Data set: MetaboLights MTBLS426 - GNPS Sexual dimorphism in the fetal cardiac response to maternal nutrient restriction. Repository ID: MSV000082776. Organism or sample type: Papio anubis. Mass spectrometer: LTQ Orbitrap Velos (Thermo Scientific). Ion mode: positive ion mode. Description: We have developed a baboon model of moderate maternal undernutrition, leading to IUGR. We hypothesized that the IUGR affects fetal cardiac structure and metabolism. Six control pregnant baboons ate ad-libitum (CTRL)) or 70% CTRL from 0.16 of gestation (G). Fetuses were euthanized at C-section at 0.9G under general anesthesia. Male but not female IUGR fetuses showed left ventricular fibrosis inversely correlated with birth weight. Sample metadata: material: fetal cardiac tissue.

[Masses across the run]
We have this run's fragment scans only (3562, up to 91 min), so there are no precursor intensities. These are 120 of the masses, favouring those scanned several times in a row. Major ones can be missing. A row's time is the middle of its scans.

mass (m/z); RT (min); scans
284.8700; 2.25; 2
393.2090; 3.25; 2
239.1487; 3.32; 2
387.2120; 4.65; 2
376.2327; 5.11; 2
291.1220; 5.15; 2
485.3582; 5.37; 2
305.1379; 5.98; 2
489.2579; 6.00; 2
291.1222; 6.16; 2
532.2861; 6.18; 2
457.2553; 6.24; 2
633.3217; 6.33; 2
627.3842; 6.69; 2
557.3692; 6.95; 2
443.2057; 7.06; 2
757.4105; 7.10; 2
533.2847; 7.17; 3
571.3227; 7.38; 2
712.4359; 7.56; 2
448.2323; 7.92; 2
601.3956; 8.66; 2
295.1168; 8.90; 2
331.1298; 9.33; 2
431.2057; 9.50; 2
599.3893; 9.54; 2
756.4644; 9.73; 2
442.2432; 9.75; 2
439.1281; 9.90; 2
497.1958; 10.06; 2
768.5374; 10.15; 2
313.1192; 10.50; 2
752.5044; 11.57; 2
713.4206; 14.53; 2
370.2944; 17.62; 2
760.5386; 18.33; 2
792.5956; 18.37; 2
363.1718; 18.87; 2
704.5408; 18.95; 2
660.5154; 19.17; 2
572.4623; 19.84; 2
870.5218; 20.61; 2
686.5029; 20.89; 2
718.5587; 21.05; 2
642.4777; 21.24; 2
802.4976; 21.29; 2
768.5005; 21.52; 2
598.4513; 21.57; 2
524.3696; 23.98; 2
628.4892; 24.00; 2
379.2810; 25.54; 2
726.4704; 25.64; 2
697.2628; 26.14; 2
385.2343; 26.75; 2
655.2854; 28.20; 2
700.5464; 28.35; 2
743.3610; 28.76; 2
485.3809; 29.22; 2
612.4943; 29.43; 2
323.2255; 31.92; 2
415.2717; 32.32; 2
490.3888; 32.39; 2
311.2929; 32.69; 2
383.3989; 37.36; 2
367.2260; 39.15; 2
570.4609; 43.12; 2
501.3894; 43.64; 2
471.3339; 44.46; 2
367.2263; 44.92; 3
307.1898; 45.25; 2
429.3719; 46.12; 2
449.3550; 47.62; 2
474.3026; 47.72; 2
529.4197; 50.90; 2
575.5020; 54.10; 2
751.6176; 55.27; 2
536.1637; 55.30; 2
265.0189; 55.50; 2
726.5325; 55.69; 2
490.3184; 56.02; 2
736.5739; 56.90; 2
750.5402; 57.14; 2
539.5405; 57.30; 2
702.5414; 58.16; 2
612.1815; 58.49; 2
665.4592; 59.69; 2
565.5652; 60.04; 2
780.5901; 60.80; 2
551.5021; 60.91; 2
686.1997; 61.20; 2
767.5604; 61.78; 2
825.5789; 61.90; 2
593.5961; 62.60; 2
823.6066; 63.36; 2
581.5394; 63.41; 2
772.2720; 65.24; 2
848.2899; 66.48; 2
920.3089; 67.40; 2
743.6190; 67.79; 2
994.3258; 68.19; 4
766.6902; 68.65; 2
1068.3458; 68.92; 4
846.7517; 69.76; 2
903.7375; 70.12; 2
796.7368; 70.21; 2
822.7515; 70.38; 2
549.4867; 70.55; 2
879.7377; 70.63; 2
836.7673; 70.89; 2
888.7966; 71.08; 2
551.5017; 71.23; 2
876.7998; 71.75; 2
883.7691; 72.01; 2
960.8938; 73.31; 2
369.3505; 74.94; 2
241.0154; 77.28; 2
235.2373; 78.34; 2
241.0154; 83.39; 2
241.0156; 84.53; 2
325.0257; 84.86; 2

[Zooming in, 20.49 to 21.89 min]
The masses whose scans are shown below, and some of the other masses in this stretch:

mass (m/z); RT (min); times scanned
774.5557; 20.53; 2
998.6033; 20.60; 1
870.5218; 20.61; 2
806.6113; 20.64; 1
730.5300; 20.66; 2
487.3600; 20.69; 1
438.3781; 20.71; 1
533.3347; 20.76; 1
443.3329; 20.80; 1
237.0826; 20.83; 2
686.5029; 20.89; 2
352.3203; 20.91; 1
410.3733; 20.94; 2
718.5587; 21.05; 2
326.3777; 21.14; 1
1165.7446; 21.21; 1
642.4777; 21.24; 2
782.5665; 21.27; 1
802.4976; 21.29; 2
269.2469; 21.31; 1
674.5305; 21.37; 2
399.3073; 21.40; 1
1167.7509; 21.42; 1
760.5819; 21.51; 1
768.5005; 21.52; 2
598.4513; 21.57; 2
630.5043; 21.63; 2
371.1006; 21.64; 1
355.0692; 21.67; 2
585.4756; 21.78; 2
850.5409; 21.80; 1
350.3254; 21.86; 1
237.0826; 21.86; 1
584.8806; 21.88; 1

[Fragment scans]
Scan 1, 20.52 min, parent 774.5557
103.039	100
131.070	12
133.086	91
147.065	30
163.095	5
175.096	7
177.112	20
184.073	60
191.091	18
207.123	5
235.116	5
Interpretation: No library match. No confident formula. Small ions: 133.086 C6H13O3+, 103.039 C4H7O3+. Often a marker: 133.086 (polyethylene glycol unit); isomers are possible.

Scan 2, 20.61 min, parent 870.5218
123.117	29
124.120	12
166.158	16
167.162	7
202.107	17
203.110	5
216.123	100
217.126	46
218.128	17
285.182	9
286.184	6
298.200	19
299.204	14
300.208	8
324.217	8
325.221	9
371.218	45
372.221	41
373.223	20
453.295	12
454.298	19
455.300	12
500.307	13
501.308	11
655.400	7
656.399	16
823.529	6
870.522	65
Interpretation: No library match. No confident formula. Small ions: 166.158 C11H20N+, 123.117 C9H15+.

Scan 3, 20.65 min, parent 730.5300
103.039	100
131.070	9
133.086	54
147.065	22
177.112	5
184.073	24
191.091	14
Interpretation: Likely formula C36H72O13 ([M+NH4]+, ion C36H76NO13+). Class: Carboxylic acids and derivatives.
Peaks: 103.039 = C4H7O3+; 131.070 = C6H11O3+; 133.086 = C6H13O3+; 147.065 = C6H11O4+; 177.112 = C8H17O4+; 191.091 = C8H15O5+
Possible structures for C36H72O13 [M+NH4]+ (probability): CCCCCCCCCCCCCCOCCOCCOCCOCCOCCOCCOCCOCCOCCOCCOCC(=O)O 21%; CCCCCCCCCCOCCOCCOCCOCCOCCOCCOCCOCCOCCOCCOCC(=O)OC(C)(C)C 16%; CCCCCCCCCCCCCCOC(=O)COCCOCCOCCOCCOCCOCCOCCOCCOCCOCCO (in silico) 3%; none of these 60%

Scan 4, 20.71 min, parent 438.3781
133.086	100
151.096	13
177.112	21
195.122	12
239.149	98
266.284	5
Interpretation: Likely formula C23H48O6 ([M+NH4]+, ion C23H52NO6+). Class: Organooxygen compounds.
Peaks: 151.096 = C6H15O4+; 195.122 = C8H19O5+; 239.149 = C10H23O6+ (loss of C13H29N)
Possible structures for C23H48O6 [M+NH4]+ (probability): 2-[2-[2-[2-(2-tridecoxyethoxy)ethoxy]ethoxy]ethoxy]ethanol, CCCCCCCCCCCCCOCCOCCOCCOCCOCCO 13%; CCCCCCCCCCCC(C)OCCOCCOCCOCCOCCO (in silico) 12%; none of these 75%

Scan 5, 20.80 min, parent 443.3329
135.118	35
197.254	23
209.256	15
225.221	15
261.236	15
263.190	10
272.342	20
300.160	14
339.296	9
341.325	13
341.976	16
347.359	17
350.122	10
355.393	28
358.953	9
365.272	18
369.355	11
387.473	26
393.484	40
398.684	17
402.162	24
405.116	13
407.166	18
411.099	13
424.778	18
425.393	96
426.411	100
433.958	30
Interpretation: Best ion formula, uncertain: C23H48NaO6+. Another ion of the same compound would help confirm this.

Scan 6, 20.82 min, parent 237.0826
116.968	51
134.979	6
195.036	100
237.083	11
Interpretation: Reads as inorganic or metal-containing ion.

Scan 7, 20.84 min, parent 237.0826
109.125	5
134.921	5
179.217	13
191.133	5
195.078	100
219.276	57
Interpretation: Reads as inorganic or metal-containing ion. This scan alone may not settle the call.

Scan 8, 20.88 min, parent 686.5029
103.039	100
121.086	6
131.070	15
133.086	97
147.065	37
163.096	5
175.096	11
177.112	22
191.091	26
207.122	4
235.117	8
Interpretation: Likely formula C34H68O12 ([M+NH4]+, ion C34H72NO12+). Class: Carboxylic acids and derivatives.
Peaks: 103.039 = C4H7O3+; 121.086 = C5H13O3+; 131.070 = C6H11O3+; 133.086 = C6H13O3+; 147.065 = C6H11O4+; 163.096 = C7H15O4+; 175.096 = C8H15O4+; 177.112 = C8H17O4+; 191.091 = C8H15O5+; 207.122 = C9H19O5+; 235.117 = C10H19O6+
Possible structures for C34H68O12 [M+NH4]+ (probability): CCCCCCCCCCCCCCOCCOCCOCCOCCOCCOCCOCCOCCOCCOCC(=O)O 38%; CCCCCCCCCCOCCOCCOCCOCCOCCOCCOCCOCCOCCOCC(=O)OC(C)(C)C 12%; CCCCCCCCCCCCCCOC(=O)COCCOCCOCCOCCOCCOCCOCCOCCOCCO (in silico) 4%; none of these 46%

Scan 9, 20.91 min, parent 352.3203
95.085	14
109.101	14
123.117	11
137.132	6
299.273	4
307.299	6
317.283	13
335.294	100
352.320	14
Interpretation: Ion formula C22H42NO2+; adduct and structure open.
Peaks: 95.085 = C7H11+; 109.101 = C8H13+; 123.117 = C9H15+; 137.132 = C10H17+; 299.273 = C22H35+ (loss of 2 H2O + NH3); 307.299 = C21H39O+ (loss of CH3NO); 317.283 = C22H37O+ (loss of H2O + NH3); 335.294 = C22H39O2+ (loss of NH3); 352.320 = C22H42NO2+ (precursor)

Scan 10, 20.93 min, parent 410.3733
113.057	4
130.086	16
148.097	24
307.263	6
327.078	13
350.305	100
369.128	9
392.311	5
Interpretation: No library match. No confident formula. Small ions: 148.097 C6H14NO3+, 130.086 C6H12NO2+.

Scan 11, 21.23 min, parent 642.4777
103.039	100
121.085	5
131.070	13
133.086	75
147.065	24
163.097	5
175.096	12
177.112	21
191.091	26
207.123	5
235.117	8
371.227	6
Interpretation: Likely formula C32H64O11 ([M+NH4]+, ion C32H68NO11+).
Peaks: 103.039 = C4H7O3+; 121.085 = C5H13O3+; 131.070 = C6H11O3+; 133.086 = C6H13O3+; 147.065 = C6H11O4+; 163.097 = C7H15O4+; 175.096 = C8H15O4+; 177.112 = C8H17O4+; 191.091 = C8H15O5+; 207.123 = C9H19O5+; 235.117 = C10H19O6+; 371.227 = C16H35O9+
Possible structures for C32H64O11 [M+NH4]+ (probability): CCCCCCCCCCCCCCOCCOCCOCCOCCOCCOCCOCCOCCOCC(=O)O 7%; CCCCCCCCCCOCCOCCOCCOCCOCCOCCOCCOCCOCC(=O)OC(C)(C)C 5%; none of these 88%

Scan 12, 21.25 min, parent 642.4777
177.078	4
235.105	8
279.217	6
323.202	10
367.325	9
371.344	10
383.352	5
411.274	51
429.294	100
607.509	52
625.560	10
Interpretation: Ion formula C32H68NO11+; adduct and structure open. This scan alone may not settle the call. Much of the strong signal is not assigned to this ion.

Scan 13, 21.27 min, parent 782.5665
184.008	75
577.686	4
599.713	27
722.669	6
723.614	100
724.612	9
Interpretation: Best ion formula, uncertain: C44H81NO8P+. Much of the strong signal is not assigned to this ion.

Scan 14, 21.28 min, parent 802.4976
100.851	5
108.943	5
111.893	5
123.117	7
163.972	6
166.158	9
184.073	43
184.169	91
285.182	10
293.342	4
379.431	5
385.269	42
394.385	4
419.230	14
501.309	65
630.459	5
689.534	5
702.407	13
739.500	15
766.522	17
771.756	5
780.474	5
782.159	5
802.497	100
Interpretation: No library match. No confident formula. Neutral losses: HCl to 766.522. Small ions: 166.158 C11H20N+, 123.117 C9H15+.

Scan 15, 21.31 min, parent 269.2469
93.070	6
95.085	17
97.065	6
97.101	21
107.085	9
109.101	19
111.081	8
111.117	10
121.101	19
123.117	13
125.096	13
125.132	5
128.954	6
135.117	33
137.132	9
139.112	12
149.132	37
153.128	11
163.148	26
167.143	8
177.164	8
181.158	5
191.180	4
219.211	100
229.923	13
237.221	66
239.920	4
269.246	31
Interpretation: A weak lead: FA 16:1 methyl ester, C17H32O2, [M+H]+.
Peaks: 93.070 = C7H9+; 95.085 = C7H11+ (loss of C10H22O2); 97.065 = C6H9O+ (loss of C11H24O); 97.101 = C7H13+ (loss of C10H20O2); 107.085 = C8H11+; 109.101 = C8H13+ (loss of C9H20O2); 111.081 = C7H11O+ (loss of C10H22O); 111.117 = C8H15+ (loss of C9H18O2); 121.101 = C9H13+; 123.117 = C9H15+ (loss of C8H18O2); 125.096 = C8H13O+ (loss of C9H20O); 125.132 = C9H17+ (loss of C8H16O2); 135.117 = C10H15+; 137.132 = C10H17+ (loss of C7H16O2); 139.112 = C9H15O+ (loss of C8H18O); 153.128 = C10H17O+ (loss of C7H16O); 167.143 = C11H19O+ (loss of C6H14O); 181.158 = C12H21O+ (loss of C5H12O); 191.180 = C14H23+; 219.211 = C16H27+; 237.221 = C16H29O+ (loss of CH4O); 269.246 = C17H33O2+ (precursor)

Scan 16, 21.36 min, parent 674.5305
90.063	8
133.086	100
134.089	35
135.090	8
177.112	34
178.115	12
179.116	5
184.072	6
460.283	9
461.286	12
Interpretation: Best ion formula, uncertain: C34H74NO11+. What was isolated is the M+2 isotope of that ion.

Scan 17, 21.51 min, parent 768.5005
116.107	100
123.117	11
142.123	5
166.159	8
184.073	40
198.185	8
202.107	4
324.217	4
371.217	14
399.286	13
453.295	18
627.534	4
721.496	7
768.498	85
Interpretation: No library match. No confident formula. Small ions: 166.159 C11H20N+, 142.123 C8H16NO+, 123.117 C9H15+, 116.107 C6H14NO+.

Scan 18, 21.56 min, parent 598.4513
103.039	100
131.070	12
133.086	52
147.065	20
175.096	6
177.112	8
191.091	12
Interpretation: Likely formula C30H60O10 ([M+NH4]+, ion C30H64NO10+).
Peaks: 103.039 = C4H7O3+; 131.070 = C6H11O3+; 133.086 = C6H13O3+; 147.065 = C6H11O4+; 175.096 = C8H15O4+; 177.112 = C8H17O4+; 191.091 = C8H15O5+
Possible structures for C30H60O10 [M+NH4]+ (probability): CCCCCCCCCCCCCCOCCOCCOCCOCCOCCOCCOCCOCC(=O)O 13%; CCCCCCCCCCCCCCOC(=O)COCCOCCOCCOCCOCCOCCOCCO (in silico) 6%; CCCCCCCCCCOCCOCCOCCOCCOCCOCCOCCOCC(=O)OC(C)(C)C 5%; none of these 76%

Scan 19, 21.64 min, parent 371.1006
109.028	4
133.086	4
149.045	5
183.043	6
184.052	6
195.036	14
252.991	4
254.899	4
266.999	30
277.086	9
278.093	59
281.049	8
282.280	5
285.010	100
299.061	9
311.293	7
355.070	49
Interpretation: Reads as siloxane background ion.

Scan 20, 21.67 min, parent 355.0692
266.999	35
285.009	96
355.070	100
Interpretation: Reads as siloxane background ion.

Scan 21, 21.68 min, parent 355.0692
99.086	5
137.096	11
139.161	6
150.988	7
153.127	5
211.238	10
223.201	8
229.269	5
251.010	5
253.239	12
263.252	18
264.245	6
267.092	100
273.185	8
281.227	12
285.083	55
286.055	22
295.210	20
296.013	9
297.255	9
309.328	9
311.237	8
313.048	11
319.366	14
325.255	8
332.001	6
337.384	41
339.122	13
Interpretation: Reads as siloxane background ion. This scan alone may not settle the call.

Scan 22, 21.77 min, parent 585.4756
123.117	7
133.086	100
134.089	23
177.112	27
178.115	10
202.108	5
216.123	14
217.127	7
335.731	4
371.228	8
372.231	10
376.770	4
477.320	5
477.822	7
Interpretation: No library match. No confident formula. Small ions: 133.086 C6H13O3+, 123.117 C9H15+. Often a marker: 133.086 (polyethylene glycol unit); isomers are possible.

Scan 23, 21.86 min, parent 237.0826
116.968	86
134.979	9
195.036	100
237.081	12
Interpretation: Reads as inorganic or metal-containing ion.

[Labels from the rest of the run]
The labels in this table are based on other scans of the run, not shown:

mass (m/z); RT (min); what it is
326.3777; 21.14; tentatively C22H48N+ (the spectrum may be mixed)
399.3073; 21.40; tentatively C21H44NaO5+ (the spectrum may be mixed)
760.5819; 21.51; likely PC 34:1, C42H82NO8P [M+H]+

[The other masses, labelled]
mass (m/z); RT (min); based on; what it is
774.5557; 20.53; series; probably an ethoxylated polymer, in a series with steps of C2H4O
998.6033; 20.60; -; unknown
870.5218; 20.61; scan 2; unknown
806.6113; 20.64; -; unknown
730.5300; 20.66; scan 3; probably C36H72O13 [M+NH4]+, in a PEG-type series, so probably a contaminant
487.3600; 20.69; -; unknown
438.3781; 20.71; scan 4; probably C23H48O6 [M+NH4]+
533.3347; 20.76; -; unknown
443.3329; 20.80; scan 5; tentatively C23H48NaO6+
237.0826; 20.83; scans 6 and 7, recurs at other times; probably an inorganic or metal-containing ion (perhaps background, or a peak's tail)
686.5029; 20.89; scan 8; probably C34H68O12 [M+NH4]+, in a PEG-type series, so probably a contaminant
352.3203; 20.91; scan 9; C22H42NO2+
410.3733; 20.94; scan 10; unknown
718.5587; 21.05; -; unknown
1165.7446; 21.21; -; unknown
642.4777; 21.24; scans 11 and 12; probably C32H64O11 [M+NH4]+, in a PEG-type series, so probably a contaminant
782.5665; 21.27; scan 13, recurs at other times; tentatively C44H81NO8P+ (the spectrum may be mixed) (perhaps background, or a peak's tail)
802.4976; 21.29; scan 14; unknown
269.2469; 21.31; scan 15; tentatively FA 16:1 methyl ester, C17H32O2 [M+H]+
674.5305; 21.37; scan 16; perhaps an isotope peak of C34H74NO11+
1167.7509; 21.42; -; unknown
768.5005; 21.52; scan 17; unknown
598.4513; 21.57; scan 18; probably C30H60O10 [M+NH4]+, in a PEG-type series, so probably a contaminant
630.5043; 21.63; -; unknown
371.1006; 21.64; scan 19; probably a siloxane background ion
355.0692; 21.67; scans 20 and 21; probably a siloxane background ion
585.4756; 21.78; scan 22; unknown
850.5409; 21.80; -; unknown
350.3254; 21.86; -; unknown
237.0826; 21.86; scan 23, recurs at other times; probably an inorganic or metal-containing ion (perhaps background, or a peak's tail)
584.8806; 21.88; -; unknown